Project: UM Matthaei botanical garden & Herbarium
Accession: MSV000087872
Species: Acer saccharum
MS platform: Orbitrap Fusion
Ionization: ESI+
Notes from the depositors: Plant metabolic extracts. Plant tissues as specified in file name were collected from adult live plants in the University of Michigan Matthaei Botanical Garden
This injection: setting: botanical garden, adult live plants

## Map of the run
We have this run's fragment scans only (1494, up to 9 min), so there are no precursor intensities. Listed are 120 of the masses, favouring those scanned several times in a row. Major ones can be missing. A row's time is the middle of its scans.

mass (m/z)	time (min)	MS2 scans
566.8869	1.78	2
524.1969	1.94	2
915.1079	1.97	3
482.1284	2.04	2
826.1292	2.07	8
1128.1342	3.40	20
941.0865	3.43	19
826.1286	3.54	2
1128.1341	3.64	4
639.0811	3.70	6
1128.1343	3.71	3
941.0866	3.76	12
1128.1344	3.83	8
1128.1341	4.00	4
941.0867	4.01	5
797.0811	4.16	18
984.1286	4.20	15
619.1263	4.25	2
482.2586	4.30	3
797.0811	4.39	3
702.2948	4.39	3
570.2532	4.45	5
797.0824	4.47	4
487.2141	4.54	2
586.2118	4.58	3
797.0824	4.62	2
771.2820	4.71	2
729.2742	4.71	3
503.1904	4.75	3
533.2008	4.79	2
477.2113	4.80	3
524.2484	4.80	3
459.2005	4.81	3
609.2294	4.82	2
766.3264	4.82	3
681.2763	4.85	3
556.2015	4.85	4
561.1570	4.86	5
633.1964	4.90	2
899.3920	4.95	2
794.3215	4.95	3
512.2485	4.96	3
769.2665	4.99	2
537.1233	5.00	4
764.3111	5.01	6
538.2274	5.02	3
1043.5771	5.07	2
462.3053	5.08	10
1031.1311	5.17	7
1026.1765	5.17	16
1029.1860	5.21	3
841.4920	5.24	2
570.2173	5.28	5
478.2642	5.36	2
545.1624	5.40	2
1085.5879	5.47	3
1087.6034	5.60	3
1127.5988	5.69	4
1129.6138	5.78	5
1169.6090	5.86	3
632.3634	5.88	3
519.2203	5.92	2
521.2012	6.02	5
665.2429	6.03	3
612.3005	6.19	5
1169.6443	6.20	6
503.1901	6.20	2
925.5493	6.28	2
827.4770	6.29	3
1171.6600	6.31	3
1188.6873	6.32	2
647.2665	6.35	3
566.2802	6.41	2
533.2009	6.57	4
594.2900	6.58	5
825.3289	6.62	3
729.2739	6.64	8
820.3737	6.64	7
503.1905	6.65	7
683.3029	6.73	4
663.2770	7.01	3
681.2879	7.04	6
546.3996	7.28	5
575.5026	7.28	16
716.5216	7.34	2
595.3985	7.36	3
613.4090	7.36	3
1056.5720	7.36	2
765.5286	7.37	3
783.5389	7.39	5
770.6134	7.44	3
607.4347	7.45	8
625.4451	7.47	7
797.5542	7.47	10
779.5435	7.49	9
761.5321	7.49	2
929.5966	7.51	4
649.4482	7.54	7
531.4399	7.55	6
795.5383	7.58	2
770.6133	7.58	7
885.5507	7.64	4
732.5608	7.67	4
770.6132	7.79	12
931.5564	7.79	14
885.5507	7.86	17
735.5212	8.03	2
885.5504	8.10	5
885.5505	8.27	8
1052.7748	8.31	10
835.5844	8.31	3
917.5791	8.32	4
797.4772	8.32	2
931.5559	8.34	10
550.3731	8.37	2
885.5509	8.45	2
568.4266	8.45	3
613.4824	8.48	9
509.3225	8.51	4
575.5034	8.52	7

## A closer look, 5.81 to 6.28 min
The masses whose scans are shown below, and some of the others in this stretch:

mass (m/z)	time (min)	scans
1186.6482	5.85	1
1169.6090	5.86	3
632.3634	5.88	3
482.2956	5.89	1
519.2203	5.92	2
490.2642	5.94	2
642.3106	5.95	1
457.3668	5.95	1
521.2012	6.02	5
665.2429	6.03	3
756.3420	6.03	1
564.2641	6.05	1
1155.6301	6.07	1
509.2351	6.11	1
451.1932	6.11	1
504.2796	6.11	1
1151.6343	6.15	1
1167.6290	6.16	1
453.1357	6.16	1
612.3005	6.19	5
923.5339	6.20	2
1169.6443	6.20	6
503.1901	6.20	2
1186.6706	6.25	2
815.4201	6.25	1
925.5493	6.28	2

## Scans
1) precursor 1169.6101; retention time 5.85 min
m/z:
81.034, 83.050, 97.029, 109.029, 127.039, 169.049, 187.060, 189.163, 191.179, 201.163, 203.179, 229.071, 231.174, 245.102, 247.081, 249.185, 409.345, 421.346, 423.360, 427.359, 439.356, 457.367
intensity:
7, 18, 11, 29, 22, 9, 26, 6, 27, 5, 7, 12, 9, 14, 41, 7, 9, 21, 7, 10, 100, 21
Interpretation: Best ion formula, uncertain: C54H93N2O25+. This ion alone may not settle the call. Confidence 0.81.
Annotated peaks: 81.034 = C5H5O+ | 83.050 = C5H7O+ | 97.029 = C5H5O2+ | 109.029 = C6H5O2+ | 127.039 = C6H7O3+ | 169.049 = C8H9O4+ | 187.060 = C8H11O5+ | 189.163 = C14H21+ | 191.179 = C14H23+ | 201.163 = C15H21+ | 203.179 = C15H23+ | 229.071 = C10H13O6+ | 231.174 = C16H23O+ | 245.102 = C11H17O6+ | 247.081 = C10H15O7+ | 249.185 = C16H25O2+ | 409.345 = C29H45O+ | 421.346 = C30H45O+ | 423.360 = C30H47O+ | 427.359 = C29H47O2+ | 439.356 = C30H47O2+ | 457.367 = C30H49O3+

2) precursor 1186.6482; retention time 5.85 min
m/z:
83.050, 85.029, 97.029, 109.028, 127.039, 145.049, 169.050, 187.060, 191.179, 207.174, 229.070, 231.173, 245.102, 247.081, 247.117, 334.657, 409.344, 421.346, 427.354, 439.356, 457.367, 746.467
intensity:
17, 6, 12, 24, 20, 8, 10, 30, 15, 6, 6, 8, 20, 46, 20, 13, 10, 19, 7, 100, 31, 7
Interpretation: Fragments with one fitting formula: 127.039 C6H7O3+, 109.028 C6H5O2+, 97.029 C5H5O2+, 85.029 C4H5O2+, 83.050 C5H7O+. Formula: undetermined. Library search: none.

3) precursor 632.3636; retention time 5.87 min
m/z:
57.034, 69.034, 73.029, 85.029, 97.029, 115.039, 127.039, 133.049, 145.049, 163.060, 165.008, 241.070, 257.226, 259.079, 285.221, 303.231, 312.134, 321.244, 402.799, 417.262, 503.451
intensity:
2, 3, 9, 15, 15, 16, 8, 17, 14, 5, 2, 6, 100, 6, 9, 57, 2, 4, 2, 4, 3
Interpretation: Likely formula C31H50O12 ([M+NH4]+, ion C31H54NO12+). Confidence 0.97.
Annotated peaks: 73.029 = C3H5O2+ | 85.029 = C4H5O2+ | 97.029 = C5H5O2+ | 115.039 = C5H7O3+ | 127.039 = C6H7O3+ | 133.049 = C5H9O4+ | 145.049 = C6H9O4+ | 163.060 = C6H11O5+ | 241.070 = C11H13O6+ | 257.226 = C19H29+ | 285.221 = C20H29O+ | 303.231 = C20H31O2+

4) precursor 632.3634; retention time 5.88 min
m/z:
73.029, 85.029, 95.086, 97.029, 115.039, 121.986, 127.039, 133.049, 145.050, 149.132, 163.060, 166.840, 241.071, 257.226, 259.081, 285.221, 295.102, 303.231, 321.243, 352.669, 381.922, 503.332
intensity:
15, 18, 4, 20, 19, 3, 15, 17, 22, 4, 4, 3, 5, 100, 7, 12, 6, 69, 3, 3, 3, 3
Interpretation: Likely formula C31H50O12 ([M+NH4]+, ion C31H54NO12+). Confidence 0.96. Class: Prenol lipids.
Annotated peaks: 73.029 = C3H5O2+ | 85.029 = C4H5O2+ | 97.029 = C5H5O2+ | 115.039 = C5H7O3+ | 127.039 = C6H7O3+ | 133.049 = C5H9O4+ | 145.050 = C6H9O4+ | 149.132 = C11H17+ | 163.060 = C6H11O5+ | 241.071 = C11H13O6+ | 257.226 = C19H29+ | 259.081 = C11H15O7+ | 285.221 = C20H29O+ | 295.102 = C11H19O9+ | 303.231 = C20H31O2+

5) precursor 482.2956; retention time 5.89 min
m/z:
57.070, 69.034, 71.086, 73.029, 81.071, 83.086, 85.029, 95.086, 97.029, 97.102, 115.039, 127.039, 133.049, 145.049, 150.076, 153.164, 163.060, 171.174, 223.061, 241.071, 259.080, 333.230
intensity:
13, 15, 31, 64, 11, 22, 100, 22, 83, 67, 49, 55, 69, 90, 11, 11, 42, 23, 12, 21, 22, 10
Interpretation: Likely formula C22H40O10 ([M+NH4]+, ion C22H44NO10+). This scan alone may not settle the call. Confidence 0.89.
Annotated peaks: 57.070 = C4H9+ | 69.034 = C4H5O+ | 71.086 = C5H11+ | 73.029 = C3H5O2+ | 81.071 = C6H9+ | 83.086 = C6H11+ | 85.029 = C4H5O2+ | 95.086 = C7H11+ | 97.029 = C5H5O2+ | 97.102 = C7H13+ | 115.039 = C5H7O3+ | 127.039 = C6H7O3+ | 133.049 = C5H9O4+ | 145.049 = C6H9O4+ | 150.076 = C5H12NO4+ | 153.164 = C11H21+ | 163.060 = C6H11O5+ | 171.174 = C11H23O+ | 223.061 = C11H11O5+ | 241.071 = C11H13O6+ | 259.080 = C11H15O7+

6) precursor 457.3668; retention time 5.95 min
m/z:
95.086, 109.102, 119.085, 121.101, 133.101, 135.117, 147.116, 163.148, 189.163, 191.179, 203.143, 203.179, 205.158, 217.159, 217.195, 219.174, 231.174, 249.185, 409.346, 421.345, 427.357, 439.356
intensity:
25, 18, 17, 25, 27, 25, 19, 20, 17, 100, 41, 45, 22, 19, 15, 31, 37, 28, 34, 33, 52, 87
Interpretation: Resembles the [M+H]+ spectrum of Hederagenin (CC1(C)CCC2(C(=O)O)CCC3(C)C(=CCC4C5(C)CCC(O)C(C)(CO)C5CCC43C)C2C1, m/z 473.3625); the precursor differs by -O. So [M+H]+ of C30H48O3. Treat the relationship as a lead only.
Annotated peaks: 95.086 = C7H11+ | 109.102 = C8H13+ | 119.085 = C9H11+ | 121.101 = C9H13+ | 133.101 = C10H13+ | 135.117 = C10H15+ | 147.116 = C11H15+ | 163.148 = C12H19+ | 189.163 = C14H21+ | 191.179 = C14H23+ | 203.179 = C15H23+ | 205.158 = C14H21O+ | 217.195 = C16H25+ | 219.174 = C15H23O+ | 231.174 = C16H23O+ | 409.346 = C29H45O+ | 421.345 = C30H45O+ | 427.357 = C29H47O2+ | 439.356 = C30H47O2+

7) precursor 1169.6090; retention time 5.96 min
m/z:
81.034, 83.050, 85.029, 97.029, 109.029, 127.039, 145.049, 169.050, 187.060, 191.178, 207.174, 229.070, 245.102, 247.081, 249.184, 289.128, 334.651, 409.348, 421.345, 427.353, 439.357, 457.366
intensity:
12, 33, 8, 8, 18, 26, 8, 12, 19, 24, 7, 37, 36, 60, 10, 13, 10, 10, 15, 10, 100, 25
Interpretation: Composition C54H93N2O25+; not identified further. This ion alone may not settle the call. Confidence 0.91.
Annotated peaks: 81.034 = C5H5O+ | 83.050 = C5H7O+ | 85.029 = C4H5O2+ | 97.029 = C5H5O2+ | 109.029 = C6H5O2+ | 127.039 = C6H7O3+ | 145.049 = C6H9O4+ | 169.050 = C8H9O4+ | 187.060 = C8H11O5+ | 191.178 = C14H23+ | 207.174 = C14H23O+ | 229.070 = C10H13O6+ | 245.102 = C11H17O6+ | 247.081 = C10H15O7+ | 249.184 = C16H25O2+ | 289.128 = C13H21O7+ | 409.348 = C29H45O+ | 421.345 = C30H45O+ | 427.353 = C24H47N2O4+ | 439.357 = C30H47O2+ | 457.366 = C30H49O3+

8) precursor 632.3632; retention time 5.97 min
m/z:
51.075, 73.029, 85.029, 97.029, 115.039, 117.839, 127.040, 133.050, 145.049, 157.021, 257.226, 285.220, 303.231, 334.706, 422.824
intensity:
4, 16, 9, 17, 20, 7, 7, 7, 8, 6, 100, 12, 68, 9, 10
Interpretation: Likely formula C31H50O12 ([M+NH4]+, ion C31H54NO12+). Confidence 0.95. Class: Prenol lipids.
Annotated peaks: 73.029 = C3H5O2+ | 85.029 = C4H5O2+ | 97.029 = C5H5O2+ | 115.039 = C5H7O3+ | 127.040 = C6H7O3+ | 133.050 = C5H9O4+ | 145.049 = C6H9O4+ | 257.226 = C19H29+ | 285.220 = C20H29O+ | 303.231 = C20H31O2+

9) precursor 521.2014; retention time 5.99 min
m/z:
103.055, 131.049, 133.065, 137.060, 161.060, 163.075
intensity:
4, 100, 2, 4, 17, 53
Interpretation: Composition C26H33O11+; not identified further. Confidence 1.00.
Annotated peaks: 103.055 = C8H7+ | 131.049 = C9H7O+ | 161.060 = C10H9O2+ | 163.075 = C10H11O2+

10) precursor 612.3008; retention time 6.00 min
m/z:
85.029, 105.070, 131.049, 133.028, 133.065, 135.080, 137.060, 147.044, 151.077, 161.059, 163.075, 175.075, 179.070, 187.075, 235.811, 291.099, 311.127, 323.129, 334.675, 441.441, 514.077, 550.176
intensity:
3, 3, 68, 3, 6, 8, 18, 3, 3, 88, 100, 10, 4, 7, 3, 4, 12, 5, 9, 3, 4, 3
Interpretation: Likely formula C30H42O12 ([M+NH4]+, ion C30H46NO12+). Confidence 0.97.
Annotated peaks: 131.049 = C9H7O+ | 133.065 = C9H9O+ | 135.080 = C9H11O+ | 137.060 = C8H9O2+ | 161.059 = C10H9O2+ | 163.075 = C10H11O2+ | 175.075 = C11H11O2+ | 179.070 = C10H11O3+ | 187.075 = C12H11O2+ | 311.127 = C19H19O4+ | 323.129 = C20H19O4+

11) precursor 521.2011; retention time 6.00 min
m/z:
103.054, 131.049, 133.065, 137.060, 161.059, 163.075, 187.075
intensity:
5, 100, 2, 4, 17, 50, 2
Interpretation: Composition C26H33O11+; not identified further. Confidence 1.00.
Annotated peaks: 103.054 = C8H7+ | 131.049 = C9H7O+ | 161.059 = C10H9O2+ | 163.075 = C10H11O2+

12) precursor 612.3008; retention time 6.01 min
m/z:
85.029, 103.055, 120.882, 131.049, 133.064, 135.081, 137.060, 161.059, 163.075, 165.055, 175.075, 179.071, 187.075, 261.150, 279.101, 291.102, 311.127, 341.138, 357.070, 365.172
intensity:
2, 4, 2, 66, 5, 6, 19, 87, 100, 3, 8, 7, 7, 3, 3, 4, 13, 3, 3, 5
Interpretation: Likely formula C30H42O12 ([M+NH4]+, ion C30H46NO12+). Confidence 0.98.
Annotated peaks: 103.055 = C8H7+ | 131.049 = C9H7O+ | 133.064 = C9H9O+ | 135.081 = C9H11O+ | 137.060 = C8H9O2+ | 161.059 = C10H9O2+ | 163.075 = C10H11O2+ | 175.075 = C11H11O2+ | 179.071 = C10H11O3+ | 187.075 = C12H11O2+ | 311.127 = C19H19O4+

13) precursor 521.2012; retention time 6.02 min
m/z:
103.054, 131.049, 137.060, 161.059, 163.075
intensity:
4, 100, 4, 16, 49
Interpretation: Composition C26H33O11+; not identified further. Confidence 1.00.
Annotated peaks: 131.049 = C9H7O+ | 137.060 = C8H9O2+ | 161.059 = C10H9O2+ | 163.075 = C10H11O2+

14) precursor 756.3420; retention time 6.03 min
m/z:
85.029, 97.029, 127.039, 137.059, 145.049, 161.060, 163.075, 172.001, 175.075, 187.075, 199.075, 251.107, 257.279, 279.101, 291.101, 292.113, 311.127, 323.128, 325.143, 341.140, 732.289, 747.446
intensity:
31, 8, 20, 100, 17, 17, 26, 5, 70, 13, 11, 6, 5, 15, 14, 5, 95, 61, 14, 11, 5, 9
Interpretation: Likely formula C36H50O16 ([M+NH4]+, ion C36H54NO16+). Confidence 0.95.
Annotated peaks: 85.029 = C4H5O2+ | 97.029 = C5H5O2+ | 127.039 = C6H7O3+ | 137.059 = C8H9O2+ | 145.049 = C6H9O4+ | 161.060 = C10H9O2+ | 163.075 = C10H11O2+ | 175.075 = C11H11O2+ | 187.075 = C12H11O2+ | 199.075 = C13H11O2+ | 251.107 = C17H15O2+ | 279.101 = C18H15O3+ | 291.101 = C19H15O3+ | 292.113 = C22H14N+ | 311.127 = C19H19O4+ | 323.128 = C20H19O4+ | 325.143 = C20H21O4+ | 341.140 = C20H21O5+

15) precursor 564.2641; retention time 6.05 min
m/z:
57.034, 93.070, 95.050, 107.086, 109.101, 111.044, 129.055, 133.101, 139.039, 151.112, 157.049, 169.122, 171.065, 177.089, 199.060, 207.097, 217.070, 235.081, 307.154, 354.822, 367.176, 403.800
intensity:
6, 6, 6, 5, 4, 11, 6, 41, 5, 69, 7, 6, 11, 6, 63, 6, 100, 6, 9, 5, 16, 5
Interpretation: Best ion formula, uncertain: C25H42NO13+. Confidence 0.57.
Annotated peaks: 57.034 = C3H5O+ | 93.070 = C7H9+ | 95.050 = C6H7O+ | 107.086 = C8H11+ | 109.101 = C8H13+ | 111.044 = C6H7O2+ | 129.055 = C6H9O3+ | 133.101 = C10H13+ | 139.039 = C7H7O3+ | 151.112 = C10H15O+ | 157.049 = C7H9O4+ | 169.122 = C10H17O2+ | 171.065 = C8H11O4+ | 199.060 = C9H11O5+ | 217.070 = C9H13O6+ | 235.081 = C9H15O7+ | 307.154 = C17H23O5+ | 367.176 = C19H27O7+

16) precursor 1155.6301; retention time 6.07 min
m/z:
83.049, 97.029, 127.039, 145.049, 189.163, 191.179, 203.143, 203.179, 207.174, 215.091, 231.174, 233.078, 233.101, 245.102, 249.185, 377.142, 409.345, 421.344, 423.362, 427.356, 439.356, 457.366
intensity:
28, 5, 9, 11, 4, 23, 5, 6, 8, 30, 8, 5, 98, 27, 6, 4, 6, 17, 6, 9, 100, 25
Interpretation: Composition C54H95N2O24+; not identified further. This ion alone may not settle the call. Confidence 0.91.
Annotated peaks: 83.049 = C5H7O+ | 97.029 = C5H5O2+ | 127.039 = C6H7O3+ | 145.049 = C6H9O4+ | 189.163 = C14H21+ | 191.179 = C14H23+ | 203.143 = C14H19O+ | 203.179 = C15H23+ | 207.174 = C14H23O+ | 215.091 = C10H15O5+ | 231.174 = C16H23O+ | 233.101 = C10H17O6+ | 245.102 = C11H17O6+ | 249.185 = C16H25O2+ | 377.142 = C16H25O10+ | 409.345 = C29H45O+ | 423.362 = C30H47O+ | 427.356 = C29H47O2+ | 439.356 = C30H47O2+ | 457.366 = C30H49O3+

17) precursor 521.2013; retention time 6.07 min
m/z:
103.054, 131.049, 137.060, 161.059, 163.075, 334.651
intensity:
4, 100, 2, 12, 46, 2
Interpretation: Composition C26H33O11+; not identified further. Confidence 1.00.
Annotated peaks: 103.054 = C8H7+ | 131.049 = C9H7O+ | 161.059 = C10H9O2+ | 163.075 = C10H11O2+

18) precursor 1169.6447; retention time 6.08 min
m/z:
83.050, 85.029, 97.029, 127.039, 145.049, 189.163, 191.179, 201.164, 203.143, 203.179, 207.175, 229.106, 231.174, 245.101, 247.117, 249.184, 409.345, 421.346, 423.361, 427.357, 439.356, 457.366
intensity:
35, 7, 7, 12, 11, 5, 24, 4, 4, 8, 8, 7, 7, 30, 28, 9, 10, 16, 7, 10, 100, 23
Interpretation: Composition C60H97O22+; not identified further. Confidence 0.95.
Annotated peaks: 83.050 = C5H7O+ | 85.029 = C4H5O2+ | 97.029 = C5H5O2+ | 127.039 = C6H7O3+ | 145.049 = C6H9O4+ | 189.163 = C14H21+ | 191.179 = C14H23+ | 201.164 = C15H21+ | 203.143 = C14H19O+ | 203.179 = C15H23+ | 207.175 = C14H23O+ | 229.106 = C11H17O5+ | 231.174 = C16H23O+ | 245.101 = C11H17O6+ | 247.117 = C11H19O6+ | 249.184 = C16H25O2+ | 409.345 = C29H45O+ | 421.346 = C30H45O+ | 423.361 = C30H47O+ | 427.357 = C29H47O2+ | 439.356 = C30H47O2+ | 457.366 = C30H49O3+

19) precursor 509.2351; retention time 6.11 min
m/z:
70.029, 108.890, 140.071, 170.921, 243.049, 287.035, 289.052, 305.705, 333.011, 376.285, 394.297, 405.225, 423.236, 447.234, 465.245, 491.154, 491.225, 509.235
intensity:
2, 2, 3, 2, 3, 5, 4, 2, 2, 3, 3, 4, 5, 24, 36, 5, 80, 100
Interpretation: Likely formula C24H38O10 ([M+Na]+, ion C24H38NaO10+). Confidence 0.95.
Annotated peaks: 289.052 = C9H14NaO9+ | 423.236 = C21H36NaO7+ | 447.234 = C23H36NaO7+ | 465.245 = C23H38NaO8+ | 491.225 = C24H36NaO9+ | 509.235 = C24H38NaO10+ precursor

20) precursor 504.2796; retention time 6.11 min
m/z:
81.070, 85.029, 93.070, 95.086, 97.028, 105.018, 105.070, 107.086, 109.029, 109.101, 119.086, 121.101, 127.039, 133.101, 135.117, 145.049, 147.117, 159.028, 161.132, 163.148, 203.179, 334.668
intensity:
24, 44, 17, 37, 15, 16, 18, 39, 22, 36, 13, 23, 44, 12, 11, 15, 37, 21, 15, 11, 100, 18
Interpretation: Elutes with scan 19, and the two masses fit one molecule, C24H38O10, as [M+Na]+ there and [M+NH4]+ here. The ion is then C24H42NO10+.
Annotated peaks: 81.070 = C6H9+ | 85.029 = C4H5O2+ | 93.070 = C7H9+ | 95.086 = C7H11+ | 97.028 = C5H5O2+ | 105.018 = C3H5O4+ | 105.070 = C8H9+ | 107.086 = C8H11+ | 109.029 = C6H5O2+ | 109.101 = C8H13+ | 119.086 = C9H11+ | 121.101 = C9H13+ | 127.039 = C6H7O3+ | 133.101 = C10H13+ | 135.117 = C10H15+ | 145.049 = C6H9O4+ | 147.117 = C11H15+ | 159.028 = C6H7O5+ | 161.132 = C12H17+ | 163.148 = C12H19+ | 203.179 = C15H23+

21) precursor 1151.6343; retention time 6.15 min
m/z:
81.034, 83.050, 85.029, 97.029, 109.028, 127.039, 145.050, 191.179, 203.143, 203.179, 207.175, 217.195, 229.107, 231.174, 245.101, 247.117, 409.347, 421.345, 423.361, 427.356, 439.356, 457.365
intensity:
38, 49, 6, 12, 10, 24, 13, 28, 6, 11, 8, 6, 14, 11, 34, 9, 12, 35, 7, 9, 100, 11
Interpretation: Composition C55H95N2O23+; not identified further. This ion alone may not settle the call. Confidence 0.95.
Annotated peaks: 81.034 = C5H5O+ | 83.050 = C5H7O+ | 85.029 = C4H5O2+ | 97.029 = C5H5O2+ | 109.028 = C6H5O2+ | 127.039 = C6H7O3+ | 145.050 = C6H9O4+ | 191.179 = C14H23+ | 203.143 = C14H19O+ | 203.179 = C15H23+ | 207.175 = C14H23O+ | 217.195 = C16H25+ | 229.107 = C11H17O5+ | 231.174 = C16H23O+ | 245.101 = C11H17O6+ | 247.117 = C11H19O6+ | 409.347 = C29H45O+ | 421.345 = C30H45O+ | 423.361 = C30H47O+ | 427.356 = C29H47O2+ | 439.356 = C30H47O2+

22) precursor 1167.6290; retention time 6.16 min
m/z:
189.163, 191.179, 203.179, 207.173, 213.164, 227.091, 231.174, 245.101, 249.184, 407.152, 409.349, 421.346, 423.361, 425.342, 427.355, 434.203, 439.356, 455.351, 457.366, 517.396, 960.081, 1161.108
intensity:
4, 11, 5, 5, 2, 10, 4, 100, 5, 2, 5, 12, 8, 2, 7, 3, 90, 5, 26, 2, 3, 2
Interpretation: Best ion formula, uncertain: C55H95N2O24+. This ion alone may not settle the call. Confidence 0.72.
Annotated peaks: 191.179 = C14H23+ | 203.179 = C15H23+ | 207.173 = C14H23O+ | 227.091 = C11H15O5+ | 231.174 = C16H23O+ | 245.101 = C11H17O6+ | 249.184 = C16H25O2+ | 421.346 = C30H45O+ | 423.361 = C30H47O+ | 427.355 = C29H47O2+ | 439.356 = C30H47O2+ | 455.351 = C30H47O3+ | 457.366 = C30H49O3+

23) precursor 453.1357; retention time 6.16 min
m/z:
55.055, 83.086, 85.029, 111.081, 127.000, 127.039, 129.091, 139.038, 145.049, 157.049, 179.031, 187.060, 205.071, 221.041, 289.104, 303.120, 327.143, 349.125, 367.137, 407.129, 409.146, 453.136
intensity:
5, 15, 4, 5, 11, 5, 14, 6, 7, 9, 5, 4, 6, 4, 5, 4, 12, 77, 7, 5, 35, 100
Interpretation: Best ion formula, uncertain: C19H26NaO11+. Confidence 0.81.
Annotated peaks: 55.055 = C4H7+ | 83.086 = C6H11+ | 85.029 = C4H5O2+ | 111.081 = C7H11O+ | 127.000 = C3H4NaO4+ | 127.039 = C6H7O3+ | 129.091 = C7H13O2+ | 139.038 = C7H7O3+ | 145.049 = C6H9O4+ | 157.049 = C7H9O4+ | 179.031 = C7H8NaO4+ | 187.060 = C8H11O5+ | 205.071 = C8H13O6+ | 221.041 = C9H10NaO5+ | 289.104 = C14H18NaO5+ | 303.120 = C15H20NaO5+ | 327.143 = C16H23O7+ | 349.125 = C16H22NaO7+ | 367.137 = C16H24NaO8+ | 407.129 = C18H24NaO9+ | 409.146 = C18H26NaO9+ | 453.136 = C19H26NaO11+ precursor

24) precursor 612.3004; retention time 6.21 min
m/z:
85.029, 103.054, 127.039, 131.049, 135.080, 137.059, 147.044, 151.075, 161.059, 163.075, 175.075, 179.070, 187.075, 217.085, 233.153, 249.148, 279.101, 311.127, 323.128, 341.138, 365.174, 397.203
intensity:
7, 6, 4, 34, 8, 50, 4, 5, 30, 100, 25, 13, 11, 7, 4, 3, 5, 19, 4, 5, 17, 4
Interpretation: Likely formula C30H42O12 ([M+NH4]+, ion C30H46NO12+). Confidence 0.96.
Annotated peaks: 85.029 = C4H5O2+ | 103.054 = C8H7+ | 127.039 = C6H7O3+ | 131.049 = C9H7O+ | 135.080 = C9H11O+ | 137.059 = C8H9O2+ | 147.044 = C9H7O2+ | 151.075 = C9H11O2+ | 161.059 = C10H9O2+ | 163.075 = C10H11O2+ | 175.075 = C11H11O2+ | 179.070 = C10H11O3+ | 187.075 = C12H11O2+ | 217.085 = C13H13O3+ | 279.101 = C18H15O3+ | 311.127 = C19H19O4+ | 323.128 = C20H19O4+

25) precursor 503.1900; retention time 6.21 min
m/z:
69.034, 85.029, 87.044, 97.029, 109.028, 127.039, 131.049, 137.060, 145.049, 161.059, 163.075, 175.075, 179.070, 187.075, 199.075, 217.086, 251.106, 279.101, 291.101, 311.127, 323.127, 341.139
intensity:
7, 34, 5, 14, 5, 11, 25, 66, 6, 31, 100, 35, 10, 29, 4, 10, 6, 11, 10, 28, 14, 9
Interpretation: Composition C26H31O10+; not identified further. Confidence 0.99.
Annotated peaks: 69.034 = C4H5O+ | 85.029 = C4H5O2+ | 87.044 = C4H7O2+ | 97.029 = C5H5O2+ | 109.028 = C6H5O2+ | 127.039 = C6H7O3+ | 131.049 = C9H7O+ | 137.060 = C8H9O2+ | 145.049 = C6H9O4+ | 161.059 = C10H9O2+ | 163.075 = C10H11O2+ | 175.075 = C11H11O2+ | 179.070 = C10H11O3+ | 187.075 = C12H11O2+ | 217.086 = C13H13O3+ | 251.106 = C17H15O2+ | 279.101 = C18H15O3+ | 291.101 = C19H15O3+ | 311.127 = C19H19O4+ | 323.127 = C20H19O4+ | 341.139 = C20H21O5+

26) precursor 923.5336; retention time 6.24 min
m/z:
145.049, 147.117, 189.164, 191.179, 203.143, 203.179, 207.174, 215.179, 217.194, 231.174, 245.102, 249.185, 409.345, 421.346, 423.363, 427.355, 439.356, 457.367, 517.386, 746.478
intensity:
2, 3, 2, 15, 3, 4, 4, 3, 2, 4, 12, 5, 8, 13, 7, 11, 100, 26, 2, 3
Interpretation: Best ion formula, uncertain: C49H79O16+. Confidence 0.64.
Annotated peaks: 191.179 = C14H23+ | 207.174 = C14H23O+ | 245.102 = C11H17O6+ | 249.185 = C16H25O2+ | 409.345 = C29H45O+ | 421.346 = C30H45O+ | 423.363 = C30H47O+ | 427.355 = C29H47O2+ | 439.356 = C30H47O2+ | 457.367 = C30H49O3+

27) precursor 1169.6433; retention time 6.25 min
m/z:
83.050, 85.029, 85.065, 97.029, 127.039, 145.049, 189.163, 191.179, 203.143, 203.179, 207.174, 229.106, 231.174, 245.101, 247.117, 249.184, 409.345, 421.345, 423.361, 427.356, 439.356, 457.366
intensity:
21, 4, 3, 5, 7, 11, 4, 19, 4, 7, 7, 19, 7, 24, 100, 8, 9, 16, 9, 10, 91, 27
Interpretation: Composition C60H97O22+; not identified further. Confidence 0.95.
Annotated peaks: 83.050 = C5H7O+ | 97.029 = C5H5O2+ | 127.039 = C6H7O3+ | 145.049 = C6H9O4+ | 191.179 = C14H23+ | 203.179 = C15H23+ | 207.174 = C14H23O+ | 229.106 = C11H17O5+ | 231.174 = C16H23O+ | 245.101 = C11H17O6+ | 247.117 = C11H19O6+ | 249.184 = C16H25O2+ | 409.345 = C29H45O+ | 421.345 = C30H45O+ | 423.361 = C30H47O+ | 427.356 = C29H47O2+ | 439.356 = C30H47O2+ | 457.366 = C30H49O3+

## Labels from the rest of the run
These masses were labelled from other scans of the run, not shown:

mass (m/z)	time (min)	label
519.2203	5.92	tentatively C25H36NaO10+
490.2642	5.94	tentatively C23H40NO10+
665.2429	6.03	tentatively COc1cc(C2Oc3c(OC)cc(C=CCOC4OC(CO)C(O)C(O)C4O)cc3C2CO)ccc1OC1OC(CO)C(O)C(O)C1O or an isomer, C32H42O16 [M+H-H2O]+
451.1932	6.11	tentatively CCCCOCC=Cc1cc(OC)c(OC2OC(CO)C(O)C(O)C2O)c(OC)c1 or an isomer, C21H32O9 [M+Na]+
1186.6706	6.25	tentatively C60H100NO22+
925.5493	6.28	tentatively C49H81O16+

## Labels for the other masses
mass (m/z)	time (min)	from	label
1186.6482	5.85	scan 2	unknown
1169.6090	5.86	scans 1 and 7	tentatively C54H93N2O25+
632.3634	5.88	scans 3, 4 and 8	probably C31H50O12 [M+NH4]+
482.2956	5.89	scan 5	probably C22H40O10 [M+NH4]+
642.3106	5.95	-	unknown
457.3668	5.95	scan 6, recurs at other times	probably C30H48O3 [M+H]+ (perhaps background, or a peak's tail)
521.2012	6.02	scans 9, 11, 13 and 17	C26H33O11+
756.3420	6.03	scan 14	probably C36H50O16 [M+NH4]+
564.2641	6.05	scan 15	tentatively C25H42NO13+
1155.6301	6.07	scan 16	probably C54H95N2O24+
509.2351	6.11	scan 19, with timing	probably [M+Na]+ of the molecule that gives 504.2796 (C24H38O10)
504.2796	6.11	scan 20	probably C24H38O10 [M+NH4]+
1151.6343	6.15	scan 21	probably C55H95N2O23+
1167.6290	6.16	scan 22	tentatively C55H95N2O24+
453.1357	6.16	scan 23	tentatively C19H26NaO11+
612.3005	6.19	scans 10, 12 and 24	probably C30H42O12 [M+NH4]+
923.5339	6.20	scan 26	tentatively C49H79O16+
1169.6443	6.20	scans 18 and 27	C60H97O22+
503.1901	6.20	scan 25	C26H31O10+
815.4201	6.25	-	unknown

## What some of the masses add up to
- At 6.11 min, 2 masses probably come from one molecule, C24H38O10: 504.2796 [M+NH4]+ and 509.2351 [M+Na]+.